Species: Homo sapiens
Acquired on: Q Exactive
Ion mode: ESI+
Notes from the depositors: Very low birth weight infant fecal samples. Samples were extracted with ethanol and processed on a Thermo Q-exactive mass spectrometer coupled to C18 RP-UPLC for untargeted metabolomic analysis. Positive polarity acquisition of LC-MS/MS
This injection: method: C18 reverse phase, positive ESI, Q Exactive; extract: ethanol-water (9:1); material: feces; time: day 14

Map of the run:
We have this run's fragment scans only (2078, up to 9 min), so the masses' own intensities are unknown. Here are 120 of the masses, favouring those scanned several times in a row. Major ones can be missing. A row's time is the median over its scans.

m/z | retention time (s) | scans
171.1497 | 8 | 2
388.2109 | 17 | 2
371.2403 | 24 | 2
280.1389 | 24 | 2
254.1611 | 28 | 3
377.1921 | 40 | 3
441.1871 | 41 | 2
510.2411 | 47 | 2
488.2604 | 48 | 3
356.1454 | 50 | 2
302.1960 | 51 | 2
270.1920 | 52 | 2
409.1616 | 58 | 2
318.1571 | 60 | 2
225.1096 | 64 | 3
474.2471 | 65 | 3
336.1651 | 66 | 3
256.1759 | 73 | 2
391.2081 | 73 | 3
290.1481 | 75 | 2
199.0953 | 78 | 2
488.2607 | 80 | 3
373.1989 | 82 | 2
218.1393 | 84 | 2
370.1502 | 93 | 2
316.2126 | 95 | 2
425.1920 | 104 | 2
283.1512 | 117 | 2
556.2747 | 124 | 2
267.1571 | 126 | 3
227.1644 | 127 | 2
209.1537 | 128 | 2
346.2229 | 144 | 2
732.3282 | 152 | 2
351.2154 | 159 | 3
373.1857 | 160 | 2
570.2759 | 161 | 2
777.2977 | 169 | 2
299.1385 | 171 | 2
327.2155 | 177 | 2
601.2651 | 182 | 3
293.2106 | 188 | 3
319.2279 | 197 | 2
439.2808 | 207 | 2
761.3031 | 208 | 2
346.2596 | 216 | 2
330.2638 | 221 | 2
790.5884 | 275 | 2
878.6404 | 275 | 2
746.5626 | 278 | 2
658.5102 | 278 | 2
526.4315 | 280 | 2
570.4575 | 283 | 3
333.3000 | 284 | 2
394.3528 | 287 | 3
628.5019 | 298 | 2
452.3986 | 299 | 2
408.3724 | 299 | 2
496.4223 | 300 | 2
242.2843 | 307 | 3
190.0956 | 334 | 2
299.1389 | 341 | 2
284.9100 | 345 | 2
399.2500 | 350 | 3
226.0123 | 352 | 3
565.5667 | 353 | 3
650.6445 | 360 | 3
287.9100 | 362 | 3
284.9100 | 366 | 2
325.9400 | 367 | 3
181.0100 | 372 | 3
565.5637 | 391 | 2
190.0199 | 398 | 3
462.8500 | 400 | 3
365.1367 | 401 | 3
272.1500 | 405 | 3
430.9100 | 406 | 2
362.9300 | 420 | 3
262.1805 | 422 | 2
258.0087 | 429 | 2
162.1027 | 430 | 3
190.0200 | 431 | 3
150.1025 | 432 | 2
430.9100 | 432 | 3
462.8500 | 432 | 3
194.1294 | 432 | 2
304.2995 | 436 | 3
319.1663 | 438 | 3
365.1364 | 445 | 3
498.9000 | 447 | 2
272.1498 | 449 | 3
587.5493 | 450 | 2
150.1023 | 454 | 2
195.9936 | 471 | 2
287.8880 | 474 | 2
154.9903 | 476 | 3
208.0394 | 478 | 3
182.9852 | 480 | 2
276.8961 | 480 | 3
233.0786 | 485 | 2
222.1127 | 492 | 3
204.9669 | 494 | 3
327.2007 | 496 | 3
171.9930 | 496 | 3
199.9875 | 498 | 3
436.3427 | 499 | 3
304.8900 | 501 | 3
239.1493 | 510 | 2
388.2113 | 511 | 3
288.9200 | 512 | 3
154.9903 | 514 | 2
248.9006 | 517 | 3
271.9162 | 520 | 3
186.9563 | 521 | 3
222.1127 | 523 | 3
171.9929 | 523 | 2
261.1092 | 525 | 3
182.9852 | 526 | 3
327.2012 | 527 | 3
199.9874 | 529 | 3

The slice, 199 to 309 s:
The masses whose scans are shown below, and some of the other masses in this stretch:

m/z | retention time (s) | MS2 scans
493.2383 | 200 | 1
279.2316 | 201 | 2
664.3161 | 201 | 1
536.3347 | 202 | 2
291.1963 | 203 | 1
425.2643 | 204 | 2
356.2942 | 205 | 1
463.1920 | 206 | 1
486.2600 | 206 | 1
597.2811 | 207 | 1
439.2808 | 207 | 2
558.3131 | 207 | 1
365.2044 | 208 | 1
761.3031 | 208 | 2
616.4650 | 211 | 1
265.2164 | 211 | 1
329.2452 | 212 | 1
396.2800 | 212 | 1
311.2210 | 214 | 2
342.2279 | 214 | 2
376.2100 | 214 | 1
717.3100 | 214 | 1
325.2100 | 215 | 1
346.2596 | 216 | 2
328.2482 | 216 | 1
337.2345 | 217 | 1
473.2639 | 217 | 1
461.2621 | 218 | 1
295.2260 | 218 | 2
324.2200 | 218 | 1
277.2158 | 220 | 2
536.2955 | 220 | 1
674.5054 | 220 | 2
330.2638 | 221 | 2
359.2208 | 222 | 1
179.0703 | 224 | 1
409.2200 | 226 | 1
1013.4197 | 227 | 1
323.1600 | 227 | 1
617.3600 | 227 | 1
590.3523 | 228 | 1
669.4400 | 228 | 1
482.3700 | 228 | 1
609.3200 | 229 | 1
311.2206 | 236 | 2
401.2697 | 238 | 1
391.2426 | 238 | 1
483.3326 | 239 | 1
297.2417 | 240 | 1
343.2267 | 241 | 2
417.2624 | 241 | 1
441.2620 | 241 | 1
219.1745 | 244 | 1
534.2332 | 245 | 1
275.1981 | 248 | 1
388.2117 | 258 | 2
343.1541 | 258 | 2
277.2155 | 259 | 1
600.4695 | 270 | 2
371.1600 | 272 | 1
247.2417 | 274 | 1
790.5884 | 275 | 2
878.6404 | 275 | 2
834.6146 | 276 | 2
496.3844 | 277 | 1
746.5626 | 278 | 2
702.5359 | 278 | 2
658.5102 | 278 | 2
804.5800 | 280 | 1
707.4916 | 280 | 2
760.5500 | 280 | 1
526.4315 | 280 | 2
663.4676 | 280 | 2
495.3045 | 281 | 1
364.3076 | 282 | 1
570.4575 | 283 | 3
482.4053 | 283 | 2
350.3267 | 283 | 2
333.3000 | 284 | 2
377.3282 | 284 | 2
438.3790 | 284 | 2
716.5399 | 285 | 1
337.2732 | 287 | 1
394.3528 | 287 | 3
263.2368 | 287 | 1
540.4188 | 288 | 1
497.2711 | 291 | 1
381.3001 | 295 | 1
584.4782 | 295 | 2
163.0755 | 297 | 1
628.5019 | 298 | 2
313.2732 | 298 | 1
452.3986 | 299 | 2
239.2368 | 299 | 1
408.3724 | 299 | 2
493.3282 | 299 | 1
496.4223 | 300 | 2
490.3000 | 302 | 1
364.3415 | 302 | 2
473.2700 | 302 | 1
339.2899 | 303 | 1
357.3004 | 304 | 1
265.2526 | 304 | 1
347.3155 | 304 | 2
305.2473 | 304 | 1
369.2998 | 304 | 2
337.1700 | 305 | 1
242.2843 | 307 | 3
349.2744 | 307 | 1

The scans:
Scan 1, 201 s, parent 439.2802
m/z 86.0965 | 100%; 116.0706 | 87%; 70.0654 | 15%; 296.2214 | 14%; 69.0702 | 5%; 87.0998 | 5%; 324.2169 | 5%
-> Likely formula C23H38N2O6 ([M+H]+, ion C23H39N2O6+).
Chance of each structure for C23H38N2O6 [M+H]+: CCC(C)C(NC(=O)CC1CCC(=O)C1CCCCCO)C(=O)N1CCCC1C(=O)O (in silico) (0.17); something else (0.83)

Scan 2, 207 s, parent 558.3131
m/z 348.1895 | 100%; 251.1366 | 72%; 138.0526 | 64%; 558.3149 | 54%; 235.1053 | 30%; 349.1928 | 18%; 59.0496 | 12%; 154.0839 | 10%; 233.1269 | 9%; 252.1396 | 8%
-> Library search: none. Formula: undetermined. Small ions: 59.0496 C3H7O+.

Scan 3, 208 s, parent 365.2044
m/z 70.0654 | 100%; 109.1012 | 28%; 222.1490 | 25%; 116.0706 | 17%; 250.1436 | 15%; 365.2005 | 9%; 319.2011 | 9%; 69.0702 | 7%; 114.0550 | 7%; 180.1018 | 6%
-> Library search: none. Formula: undetermined. Small ions: 116.0706 C5H10NO2+, 114.0550 C5H8NO2+, 109.1012 C8H13+, 70.0654 C4H8N+, 69.0702 C5H9+. Possible markers: 70.0654 (proline immonium).

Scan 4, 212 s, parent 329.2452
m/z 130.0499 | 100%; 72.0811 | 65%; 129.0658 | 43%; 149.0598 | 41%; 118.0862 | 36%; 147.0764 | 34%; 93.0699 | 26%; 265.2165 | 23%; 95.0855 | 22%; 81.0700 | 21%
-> Ion formula probably C17H33N2O4+. Likely class: Carboxylic acids and derivatives.
Chance of each structure for C17H32N2O4 [M+H]+: 5-amino-2-(dodecanoylamino)-5-oxopentanoic acid, CCCCCCCCCCCC(=O)NC(CCC(N)=O)C(=O)O (0.32); something else (0.68)

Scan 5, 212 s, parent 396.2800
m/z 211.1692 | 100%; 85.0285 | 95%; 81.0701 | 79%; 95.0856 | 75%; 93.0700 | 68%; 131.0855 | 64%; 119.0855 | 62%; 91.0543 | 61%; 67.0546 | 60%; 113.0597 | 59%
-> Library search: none. Formula: undetermined. Small ions: 131.0855 C10H11+, 95.0856 C7H11+, 93.0700 C7H9+, 85.0285 C4H5O2+, 81.0701 C6H9+.

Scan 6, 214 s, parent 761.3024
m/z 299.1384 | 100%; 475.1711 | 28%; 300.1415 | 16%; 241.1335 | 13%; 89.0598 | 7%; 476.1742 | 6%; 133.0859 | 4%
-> Fragment formulas: 475.1711 C23H27N2O9+, 299.1384 C17H19N2O3+, 241.1335 C15H17N2O+, 89.0598 C4H9O2+. Likely formula C39H44N4O12 ([M+H]+, ion C39H45N4O12+). Likely class: Tetrapyrroles and derivatives.
Chance of each structure for C39H44N4O12 [M+H]+: Bilirubin glucuronide, C=CC1=C(C)C(=Cc2[nH]c(Cc3[nH]c(C=C4NC(=O)C(C)=C4C=C)c(C)c3CCC(=O)O)c(CCC(=O)OC3OC(C(=O)O)C(O)C(O)C3O)c2C)NC1=O (0.25); mono(glucosyluronic acid)bilirubin, C=CC1=C(C)C(=Cc2[nH]c(Cc3[nH]c(C=C4NC(=O)C(C)=C4C=C)c(C)c3CCC(=O)OC3OC(C(=O)O)C(O)C(O)C3O)c(CCC(=O)O)c2C)NC1=O (0.21); C=CC1=C(C)C(=Cc2[nH]c(Cc3[nH]c(C=C4NC(=O)C(C)=C4C=C)c(C)c3CCC(=O)O)c(CCC(=O)OC3C(O)OC(C(=O)O)C(O)C3O)c2C)NC1=O (0.06); something else (0.48)

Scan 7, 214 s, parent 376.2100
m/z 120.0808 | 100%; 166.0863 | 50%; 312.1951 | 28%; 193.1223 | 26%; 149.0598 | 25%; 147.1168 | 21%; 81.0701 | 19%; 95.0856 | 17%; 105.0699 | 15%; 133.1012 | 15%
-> Fragments: 166.0863 C9H12NO2+, 120.0808 C8H10N+. Likely formula C21H29NO5 ([M+H]+, ion C21H30NO5+).

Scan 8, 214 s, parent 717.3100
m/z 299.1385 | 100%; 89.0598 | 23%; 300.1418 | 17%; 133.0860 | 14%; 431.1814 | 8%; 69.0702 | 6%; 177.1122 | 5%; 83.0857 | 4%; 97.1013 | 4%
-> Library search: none. Formula: undetermined. Small ions: 89.0598 C4H9O2+, 69.0702 C5H9+. Possible markers: 89.0598 (polyethylene glycol unit).

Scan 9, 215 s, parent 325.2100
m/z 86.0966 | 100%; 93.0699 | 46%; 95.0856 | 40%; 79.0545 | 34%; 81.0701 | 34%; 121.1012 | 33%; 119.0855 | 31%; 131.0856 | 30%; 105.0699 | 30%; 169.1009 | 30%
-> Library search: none. Formula: undetermined. Small ions: 95.0856 C7H11+, 93.0699 C7H9+, 86.0966 C5H12N+, 81.0701 C6H9+, 79.0545 C6H7+. Possible markers: 86.0966 (leucine or isoleucine immonium).

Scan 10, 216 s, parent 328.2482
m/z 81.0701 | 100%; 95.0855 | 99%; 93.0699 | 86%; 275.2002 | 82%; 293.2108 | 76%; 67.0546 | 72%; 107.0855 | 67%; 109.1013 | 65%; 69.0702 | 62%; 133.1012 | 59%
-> Assigned ions: 95.0855 C7H11+, 93.0699 C7H9+, 81.0701 C6H9+. Likely formula C18H30O4 ([M+NH4]+, ion C18H34NO4+).

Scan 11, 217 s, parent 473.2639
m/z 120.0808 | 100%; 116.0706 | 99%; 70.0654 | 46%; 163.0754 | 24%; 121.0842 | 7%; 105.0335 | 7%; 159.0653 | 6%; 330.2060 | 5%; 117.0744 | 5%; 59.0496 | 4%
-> Likely formula C26H36N2O6 ([M+H]+, ion C26H37N2O6+).

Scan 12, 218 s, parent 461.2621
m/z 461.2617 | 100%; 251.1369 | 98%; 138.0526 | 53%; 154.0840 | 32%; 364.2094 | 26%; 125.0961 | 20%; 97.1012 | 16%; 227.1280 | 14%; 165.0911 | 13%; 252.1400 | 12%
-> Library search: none. Formula: undetermined. Small ions: 97.1012 C7H13+.

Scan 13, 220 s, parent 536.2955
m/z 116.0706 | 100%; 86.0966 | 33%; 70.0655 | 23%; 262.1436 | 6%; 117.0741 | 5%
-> Ion formula probably C23H48NNaO9P+. Another ion of the same compound would help confirm this.

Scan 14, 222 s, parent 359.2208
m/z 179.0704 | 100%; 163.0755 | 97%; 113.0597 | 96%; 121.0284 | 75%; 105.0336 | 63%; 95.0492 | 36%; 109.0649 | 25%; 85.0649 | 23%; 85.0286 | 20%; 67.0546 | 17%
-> Ion formula probably C22H31O4+. A better scan would help confirm this.

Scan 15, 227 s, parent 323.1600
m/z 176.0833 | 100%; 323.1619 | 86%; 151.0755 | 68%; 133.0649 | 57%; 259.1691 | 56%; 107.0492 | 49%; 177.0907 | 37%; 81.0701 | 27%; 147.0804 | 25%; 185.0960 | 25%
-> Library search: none. Ranked ion formulas (unconfirmed): C16H23N2O5+, score 0.36. Small ions: 81.0701 C6H9+.

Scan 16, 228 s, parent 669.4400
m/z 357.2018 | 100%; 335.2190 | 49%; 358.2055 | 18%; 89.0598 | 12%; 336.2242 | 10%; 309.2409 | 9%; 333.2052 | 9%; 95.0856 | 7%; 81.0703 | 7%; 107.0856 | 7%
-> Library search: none. Formula: undetermined. Small ions: 107.0856 C8H11+, 95.0856 C7H11+, 89.0598 C4H9O2+, 81.0703 C6H9+.

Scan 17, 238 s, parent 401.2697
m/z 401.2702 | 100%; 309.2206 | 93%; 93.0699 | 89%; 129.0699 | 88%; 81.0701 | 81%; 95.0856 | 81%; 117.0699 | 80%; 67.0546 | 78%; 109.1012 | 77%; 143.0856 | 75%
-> Ion formula probably C25H37O4+.

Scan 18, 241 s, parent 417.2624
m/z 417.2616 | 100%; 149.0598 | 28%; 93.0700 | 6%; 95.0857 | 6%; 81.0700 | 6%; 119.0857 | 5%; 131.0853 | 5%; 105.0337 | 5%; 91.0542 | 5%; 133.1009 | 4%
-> Ion formula probably C23H38NaO5+. Another ion of the same compound would help confirm this.

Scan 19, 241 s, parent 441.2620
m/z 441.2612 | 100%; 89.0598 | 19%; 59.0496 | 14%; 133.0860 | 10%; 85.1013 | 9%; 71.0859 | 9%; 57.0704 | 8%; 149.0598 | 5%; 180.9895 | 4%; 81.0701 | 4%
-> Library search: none. Ranked ion formulas (unconfirmed): C20H42O8P+, score 0.37. Small ions: 89.0598 C4H9O2+, 85.1013 C6H13+, 71.0859 C5H11+, 59.0496 C3H7O+, 57.0704 C4H9+. Possible markers: 89.0598 (polyethylene glycol unit).

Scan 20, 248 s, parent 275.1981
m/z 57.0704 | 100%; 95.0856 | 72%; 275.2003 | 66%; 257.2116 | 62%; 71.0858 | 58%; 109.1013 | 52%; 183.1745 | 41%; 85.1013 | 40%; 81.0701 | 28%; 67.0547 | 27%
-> Ion formula probably C18H27O2+.

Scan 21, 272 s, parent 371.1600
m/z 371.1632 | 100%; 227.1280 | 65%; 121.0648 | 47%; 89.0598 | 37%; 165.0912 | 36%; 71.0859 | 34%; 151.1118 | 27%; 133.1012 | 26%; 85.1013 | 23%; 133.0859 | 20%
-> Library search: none. Ranked ion formulas (unconfirmed): C20H23N2O5+, score 0.55. Top candidate: [M+H]+ of C20H22N2O5. Small ions: 133.1012 C10H13+, 89.0598 C4H9O2+, 85.1013 C6H13+, 71.0859 C5H11+. Possible markers: 89.0598 (polyethylene glycol unit).

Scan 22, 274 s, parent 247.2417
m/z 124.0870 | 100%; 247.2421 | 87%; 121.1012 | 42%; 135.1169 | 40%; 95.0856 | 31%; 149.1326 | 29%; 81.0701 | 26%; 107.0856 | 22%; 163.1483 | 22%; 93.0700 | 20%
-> Peaks explained: 149.1326 C11H17+, 135.1169 C10H15+, 121.1012 C9H13+, 95.0856 C7H11+. Composition C18H31+; not identified further.
Chance of each structure: octadeca-7,9,12-trien-6-ol, CCCCCC=CCC=CC=CC(O)CCCCC as [M+H-H2O]+ (0.16); octadeca-9,12,15-trien-8-ol, CCC=CCC=CCC=CC(O)CCCCCCC as [M+H-H2O]+ (0.08); octadeca-3,6,9,12-tetraene, CCC=CCC=CCC=CCC=CCCCCC as [M+H]+ (0.06); something else (0.70)

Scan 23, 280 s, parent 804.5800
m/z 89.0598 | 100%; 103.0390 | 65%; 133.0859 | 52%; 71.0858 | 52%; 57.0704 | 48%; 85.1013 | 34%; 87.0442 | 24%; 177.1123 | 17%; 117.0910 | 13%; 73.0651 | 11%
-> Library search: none. Formula: undetermined. Small ions: 103.0390 C4H7O3+, 89.0598 C4H9O2+, 85.1013 C6H13+, 71.0858 C5H11+, 57.0704 C4H9+. Possible markers: 89.0598 (polyethylene glycol unit).

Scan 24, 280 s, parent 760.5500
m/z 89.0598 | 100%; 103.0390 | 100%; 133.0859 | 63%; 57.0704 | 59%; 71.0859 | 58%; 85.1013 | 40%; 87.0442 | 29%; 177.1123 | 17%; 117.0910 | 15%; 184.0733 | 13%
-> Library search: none. Formula: undetermined. Small ions: 103.0390 C4H7O3+, 89.0598 C4H9O2+, 85.1013 C6H13+, 71.0859 C5H11+, 57.0704 C4H9+. Possible markers: 89.0598 (polyethylene glycol unit).

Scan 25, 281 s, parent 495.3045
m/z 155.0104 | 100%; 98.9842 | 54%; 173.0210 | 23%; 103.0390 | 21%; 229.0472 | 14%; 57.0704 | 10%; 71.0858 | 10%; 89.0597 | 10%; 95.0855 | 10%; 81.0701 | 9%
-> Assigned product ions: 155.0104 C3H8O5P+, 98.9842 H4O4P+. Likely formula C24H47O8P ([M+H]+, ion C24H48O8P+). Likely class: Glycerophospholipids.

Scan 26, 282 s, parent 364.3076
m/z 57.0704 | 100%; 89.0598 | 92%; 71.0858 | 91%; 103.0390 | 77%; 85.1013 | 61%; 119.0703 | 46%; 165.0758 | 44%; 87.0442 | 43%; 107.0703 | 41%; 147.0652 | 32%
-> Peaks explained: 71.0858 C5H11+, 57.0704 C4H9+. Likely formula C19H38O5 ([M+NH4]+, ion C19H42NO5+).
Chance of each structure for C19H38O5 [M+NH4]+: 2-[2-(2-tridecoxyethoxy)ethoxy]acetic acid, CCCCCCCCCCCCCOCCOCCOCC(=O)O (0.36); something else (0.64)

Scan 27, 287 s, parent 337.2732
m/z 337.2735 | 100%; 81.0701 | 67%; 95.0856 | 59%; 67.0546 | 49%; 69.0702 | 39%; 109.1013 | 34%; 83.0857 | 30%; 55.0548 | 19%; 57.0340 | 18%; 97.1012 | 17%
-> Likely the lipid MG 18:2 (C21H38O4, [M+H-H2O]+).

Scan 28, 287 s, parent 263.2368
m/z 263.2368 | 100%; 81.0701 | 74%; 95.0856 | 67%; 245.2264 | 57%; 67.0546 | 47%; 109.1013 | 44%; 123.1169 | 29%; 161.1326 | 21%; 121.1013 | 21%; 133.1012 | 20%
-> Fragment formulas: 245.2264 C18H29+, 95.0856 C7H11+, 81.0701 C6H9+, 67.0546 C5H7+. Composition C18H31O+; not identified further. Likely class: Fatty Acyls.

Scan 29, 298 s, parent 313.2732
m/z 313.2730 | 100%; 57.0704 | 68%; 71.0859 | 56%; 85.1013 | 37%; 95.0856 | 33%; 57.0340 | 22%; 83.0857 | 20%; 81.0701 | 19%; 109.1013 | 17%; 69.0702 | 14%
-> Composition C19H37O3+; not identified further. Likely class: Glycerolipids.

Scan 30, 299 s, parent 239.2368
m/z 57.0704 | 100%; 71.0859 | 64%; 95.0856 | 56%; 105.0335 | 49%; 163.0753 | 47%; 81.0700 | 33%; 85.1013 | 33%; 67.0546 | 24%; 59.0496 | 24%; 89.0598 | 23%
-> Composition C16H31O+; not identified further. Likely class: Fatty Acyls.

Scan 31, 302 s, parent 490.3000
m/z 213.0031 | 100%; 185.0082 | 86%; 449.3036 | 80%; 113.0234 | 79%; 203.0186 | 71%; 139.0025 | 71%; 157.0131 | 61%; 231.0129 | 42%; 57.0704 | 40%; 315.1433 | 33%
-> Likely formula C24H40O9 ([M+NH4]+, ion C24H44NO9+). Likely class: Carboxylic acids and derivatives.

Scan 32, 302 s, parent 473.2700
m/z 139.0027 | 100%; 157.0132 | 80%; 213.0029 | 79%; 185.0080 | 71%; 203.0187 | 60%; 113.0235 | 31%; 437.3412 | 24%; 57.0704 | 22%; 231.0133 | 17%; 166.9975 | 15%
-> Elutes with scan 31, and the two masses fit one molecule, C24H40O9, as [M+NH4]+ there and [M+H]+ here. Going by this scan only: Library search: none. Formula: undetermined. Small ions: 113.0235 C5H5O3+, 57.0704 C4H9+.

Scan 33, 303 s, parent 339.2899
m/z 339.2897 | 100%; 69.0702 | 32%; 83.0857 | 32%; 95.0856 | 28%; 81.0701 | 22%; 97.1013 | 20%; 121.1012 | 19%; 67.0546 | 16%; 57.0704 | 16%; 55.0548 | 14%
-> Composition C21H39O3+; not identified further.

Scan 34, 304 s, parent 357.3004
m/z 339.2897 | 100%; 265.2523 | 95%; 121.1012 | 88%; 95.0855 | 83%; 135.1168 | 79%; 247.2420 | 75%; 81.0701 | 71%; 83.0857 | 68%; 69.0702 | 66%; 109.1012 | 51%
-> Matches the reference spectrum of MG 18:1: C21H40O4, ion [M+H]+. The chain is known only by its carbons and double bonds. Compound class: monoacylglycerol.

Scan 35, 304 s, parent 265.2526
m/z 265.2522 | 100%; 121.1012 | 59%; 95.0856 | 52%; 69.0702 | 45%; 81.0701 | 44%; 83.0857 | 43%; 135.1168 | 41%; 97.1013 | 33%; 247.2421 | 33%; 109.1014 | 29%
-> Composition C18H33O+; not identified further. Likely class: Fatty Acyls.

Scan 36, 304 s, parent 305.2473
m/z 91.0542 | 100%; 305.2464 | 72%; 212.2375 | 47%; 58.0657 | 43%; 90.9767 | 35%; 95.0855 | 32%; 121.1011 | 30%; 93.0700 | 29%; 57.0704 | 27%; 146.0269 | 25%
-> Composition C20H33O2+; not identified further.

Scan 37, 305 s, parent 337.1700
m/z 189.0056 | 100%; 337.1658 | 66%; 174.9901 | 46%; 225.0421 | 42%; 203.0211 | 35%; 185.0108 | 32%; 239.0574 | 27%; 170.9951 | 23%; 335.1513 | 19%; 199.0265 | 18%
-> Likely nickel adduct ion: NiC15H35O2S+.

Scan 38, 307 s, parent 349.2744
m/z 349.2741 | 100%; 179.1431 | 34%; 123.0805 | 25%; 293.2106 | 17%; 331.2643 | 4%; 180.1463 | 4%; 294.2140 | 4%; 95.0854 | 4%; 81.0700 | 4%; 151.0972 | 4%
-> Composition C22H37O3+; not identified further.

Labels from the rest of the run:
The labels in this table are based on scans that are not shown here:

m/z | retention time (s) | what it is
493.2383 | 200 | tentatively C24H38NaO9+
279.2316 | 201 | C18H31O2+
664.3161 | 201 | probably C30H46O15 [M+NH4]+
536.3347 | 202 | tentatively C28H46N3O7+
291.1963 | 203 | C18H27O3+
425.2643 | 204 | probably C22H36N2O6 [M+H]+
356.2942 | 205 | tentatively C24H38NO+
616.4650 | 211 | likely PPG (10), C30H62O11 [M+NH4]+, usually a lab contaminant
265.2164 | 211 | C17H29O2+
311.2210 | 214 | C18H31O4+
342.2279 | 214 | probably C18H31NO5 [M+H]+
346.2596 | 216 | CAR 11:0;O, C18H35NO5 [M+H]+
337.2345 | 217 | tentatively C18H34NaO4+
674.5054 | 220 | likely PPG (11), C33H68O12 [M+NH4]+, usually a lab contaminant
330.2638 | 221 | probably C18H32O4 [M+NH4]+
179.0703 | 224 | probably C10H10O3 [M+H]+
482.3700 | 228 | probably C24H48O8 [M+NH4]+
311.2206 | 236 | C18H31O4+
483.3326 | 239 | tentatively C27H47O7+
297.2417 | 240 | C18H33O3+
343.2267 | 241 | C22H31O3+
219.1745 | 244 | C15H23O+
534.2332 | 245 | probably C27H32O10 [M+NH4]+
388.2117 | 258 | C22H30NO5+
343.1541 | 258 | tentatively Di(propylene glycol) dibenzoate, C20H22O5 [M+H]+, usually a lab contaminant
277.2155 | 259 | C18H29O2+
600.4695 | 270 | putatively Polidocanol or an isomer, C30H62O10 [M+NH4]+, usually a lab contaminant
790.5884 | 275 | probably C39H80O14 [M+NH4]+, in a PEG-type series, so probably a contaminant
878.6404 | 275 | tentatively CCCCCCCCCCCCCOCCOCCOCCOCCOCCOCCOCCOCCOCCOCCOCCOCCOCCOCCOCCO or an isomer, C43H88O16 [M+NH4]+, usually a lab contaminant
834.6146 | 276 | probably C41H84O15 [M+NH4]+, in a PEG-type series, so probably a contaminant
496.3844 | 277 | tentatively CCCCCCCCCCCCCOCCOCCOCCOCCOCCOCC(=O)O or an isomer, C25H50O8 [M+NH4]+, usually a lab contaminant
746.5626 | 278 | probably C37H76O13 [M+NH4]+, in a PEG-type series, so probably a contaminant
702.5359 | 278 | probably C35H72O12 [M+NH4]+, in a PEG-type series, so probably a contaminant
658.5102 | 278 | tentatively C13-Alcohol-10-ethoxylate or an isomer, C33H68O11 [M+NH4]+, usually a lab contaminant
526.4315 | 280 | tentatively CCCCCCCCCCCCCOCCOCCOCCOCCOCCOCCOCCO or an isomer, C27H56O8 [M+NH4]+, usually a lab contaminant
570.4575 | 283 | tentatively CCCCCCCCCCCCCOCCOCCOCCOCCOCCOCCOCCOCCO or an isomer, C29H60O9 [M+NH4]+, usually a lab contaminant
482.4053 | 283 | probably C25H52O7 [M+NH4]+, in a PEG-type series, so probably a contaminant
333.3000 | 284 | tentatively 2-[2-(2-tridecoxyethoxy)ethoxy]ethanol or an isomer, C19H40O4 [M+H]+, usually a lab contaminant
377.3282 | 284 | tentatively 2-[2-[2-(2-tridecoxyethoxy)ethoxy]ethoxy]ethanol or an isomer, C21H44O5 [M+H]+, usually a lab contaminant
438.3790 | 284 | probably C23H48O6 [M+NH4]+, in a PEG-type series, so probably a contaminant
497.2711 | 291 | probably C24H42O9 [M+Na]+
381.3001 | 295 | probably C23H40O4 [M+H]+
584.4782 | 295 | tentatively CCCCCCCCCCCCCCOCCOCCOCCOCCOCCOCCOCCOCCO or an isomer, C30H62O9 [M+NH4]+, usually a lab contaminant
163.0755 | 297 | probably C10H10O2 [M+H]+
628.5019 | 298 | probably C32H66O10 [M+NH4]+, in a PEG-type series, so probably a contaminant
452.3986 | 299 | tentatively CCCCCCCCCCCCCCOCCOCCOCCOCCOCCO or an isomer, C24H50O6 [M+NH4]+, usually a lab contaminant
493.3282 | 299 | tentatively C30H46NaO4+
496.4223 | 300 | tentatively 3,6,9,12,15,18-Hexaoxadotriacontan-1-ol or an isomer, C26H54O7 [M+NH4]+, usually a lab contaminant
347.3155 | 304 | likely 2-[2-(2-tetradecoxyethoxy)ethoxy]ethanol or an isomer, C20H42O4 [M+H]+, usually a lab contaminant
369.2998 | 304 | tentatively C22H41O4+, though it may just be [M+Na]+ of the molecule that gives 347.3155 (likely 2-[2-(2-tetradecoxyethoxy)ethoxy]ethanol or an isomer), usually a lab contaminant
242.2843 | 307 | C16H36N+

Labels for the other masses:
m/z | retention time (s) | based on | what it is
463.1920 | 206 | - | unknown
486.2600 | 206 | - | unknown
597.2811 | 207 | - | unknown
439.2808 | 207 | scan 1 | probably C23H38N2O6 [M+H]+
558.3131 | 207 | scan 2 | unknown
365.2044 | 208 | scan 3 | unknown
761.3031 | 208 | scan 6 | probably C39H44N4O12 [M+H]+
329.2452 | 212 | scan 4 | tentatively C17H33N2O4+
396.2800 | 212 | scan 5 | unknown
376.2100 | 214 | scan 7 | probably C21H29NO5 [M+H]+
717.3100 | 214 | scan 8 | unknown
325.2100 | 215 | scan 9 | unknown
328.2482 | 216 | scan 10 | probably C18H30O4 [M+NH4]+
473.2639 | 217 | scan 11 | probably C26H36N2O6 [M+H]+
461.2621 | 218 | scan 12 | unknown
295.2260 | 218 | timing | probably [M+H-H2O]+ of the molecule that gives 330.2638 (C18H32O4)
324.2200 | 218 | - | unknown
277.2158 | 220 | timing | probably [M+H-2H2O]+ of the molecule that gives 330.2638 (C18H32O4)
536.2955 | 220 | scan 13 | tentatively C23H48NNaO9P+
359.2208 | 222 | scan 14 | tentatively C22H31O4+
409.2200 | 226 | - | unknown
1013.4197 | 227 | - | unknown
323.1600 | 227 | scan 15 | unknown
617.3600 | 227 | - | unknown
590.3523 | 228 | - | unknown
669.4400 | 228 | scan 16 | unknown
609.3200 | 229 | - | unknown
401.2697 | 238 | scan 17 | tentatively C25H37O4+
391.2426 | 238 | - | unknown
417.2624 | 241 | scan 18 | tentatively C23H38NaO5+
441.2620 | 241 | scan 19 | unknown
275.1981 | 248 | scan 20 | tentatively C18H27O2+
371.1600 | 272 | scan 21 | unknown
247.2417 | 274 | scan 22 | C18H31+
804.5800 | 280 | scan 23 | unknown
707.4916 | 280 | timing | probably [M+Na]+ of the molecule that gives 702.5359 (C35H72O12), in a PEG-type series, so probably a contaminant
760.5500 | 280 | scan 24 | unknown
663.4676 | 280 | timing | probably [M+Na]+ of the molecule that gives 658.5102 (tentatively C13-Alcohol-10-ethoxylate or an isomer), usually a lab contaminant
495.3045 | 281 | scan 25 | probably C24H47O8P [M+H]+
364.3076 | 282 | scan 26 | probably C19H38O5 [M+NH4]+, in a PEG-type series, so probably a contaminant
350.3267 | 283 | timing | probably [M+NH4]+ of the molecule that gives 333.3000 (tentatively 2-[2-(2-tridecoxyethoxy)ethoxy]ethanol or an isomer), usually a lab contaminant
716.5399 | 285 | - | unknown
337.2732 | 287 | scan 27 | likely MG 18:2, C21H38O4 [M+H-H2O]+
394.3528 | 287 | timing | probably [M+NH4]+ of the molecule that gives 377.3282 (C21H44O5), usually a lab contaminant
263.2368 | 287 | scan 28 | C18H31O+
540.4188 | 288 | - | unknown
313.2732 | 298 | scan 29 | C19H37O3+
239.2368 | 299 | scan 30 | C16H31O+
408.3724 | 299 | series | likely an ethoxylated polymer, in a series 44.026 Da apart in neutral mass
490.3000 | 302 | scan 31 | probably C24H40O9 [M+NH4]+
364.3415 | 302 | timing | probably [M+NH4]+ of the molecule that gives 347.3155 (likely 2-[2-(2-tetradecoxyethoxy)ethoxy]ethanol or an isomer), usually a lab contaminant
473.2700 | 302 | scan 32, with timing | probably [M+H]+ of the molecule that gives 490.3000 (C24H40O9)
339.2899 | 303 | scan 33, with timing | probably [M+H-H2O]+ of the molecule that gives 357.3004 (putatively MG 18:1)
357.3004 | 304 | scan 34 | putatively MG 18:1, C21H40O4 [M+H]+
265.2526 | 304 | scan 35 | C18H33O+
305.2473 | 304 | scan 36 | C20H33O2+
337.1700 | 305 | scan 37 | probably a nickel adduct ion
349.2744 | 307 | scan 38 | C22H37O3+

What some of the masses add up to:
- At 221 s, 3 masses probably come from one molecule, C18H32O4: 330.2638 [M+NH4]+, 295.2260 [M+H-H2O]+ and 277.2158 [M+H-2H2O]+.
- At 278 s, 2 masses probably come from one molecule, C35H72O12, in a PEG-type series, so probably a contaminant: 702.5359 [M+NH4]+ and 707.4916 [M+Na]+.
- At 278 s, 2 masses probably come from one molecule, tentatively C13-Alcohol-10-ethoxylate or an isomer (C33H68O11), usually a lab contaminant: 658.5102 [M+NH4]+ and 663.4676 [M+Na]+.
- At 284 s, 2 masses probably come from one molecule, tentatively 2-[2-(2-tridecoxyethoxy)ethoxy]ethanol or an isomer (C19H40O4), usually a lab contaminant: 333.3000 [M+H]+ and 350.3267 [M+NH4]+.
- At 284 s, 2 masses probably come from one molecule, tentatively 2-[2-[2-(2-tridecoxyethoxy)ethoxy]ethoxy]ethanol or an isomer (C21H44O5), usually a lab contaminant: 377.3282 [M+H]+ and 394.3528 [M+NH4]+.
- At 302 s, 2 masses probably come from one molecule, C24H40O9: 490.3000 [M+NH4]+ and 473.2700 [M+H]+.
- At 304 s, 2 masses probably come from one molecule, putatively MG 18:1 (C21H40O4): 357.3004 [M+H]+ and 339.2899 [M+H-H2O]+.
- At 304 s, 2 masses probably come from one molecule, likely 2-[2-(2-tetradecoxyethoxy)ethoxy]ethanol or an isomer (C20H42O4), usually a lab contaminant: 347.3155 [M+H]+ and 364.3415 [M+NH4]+.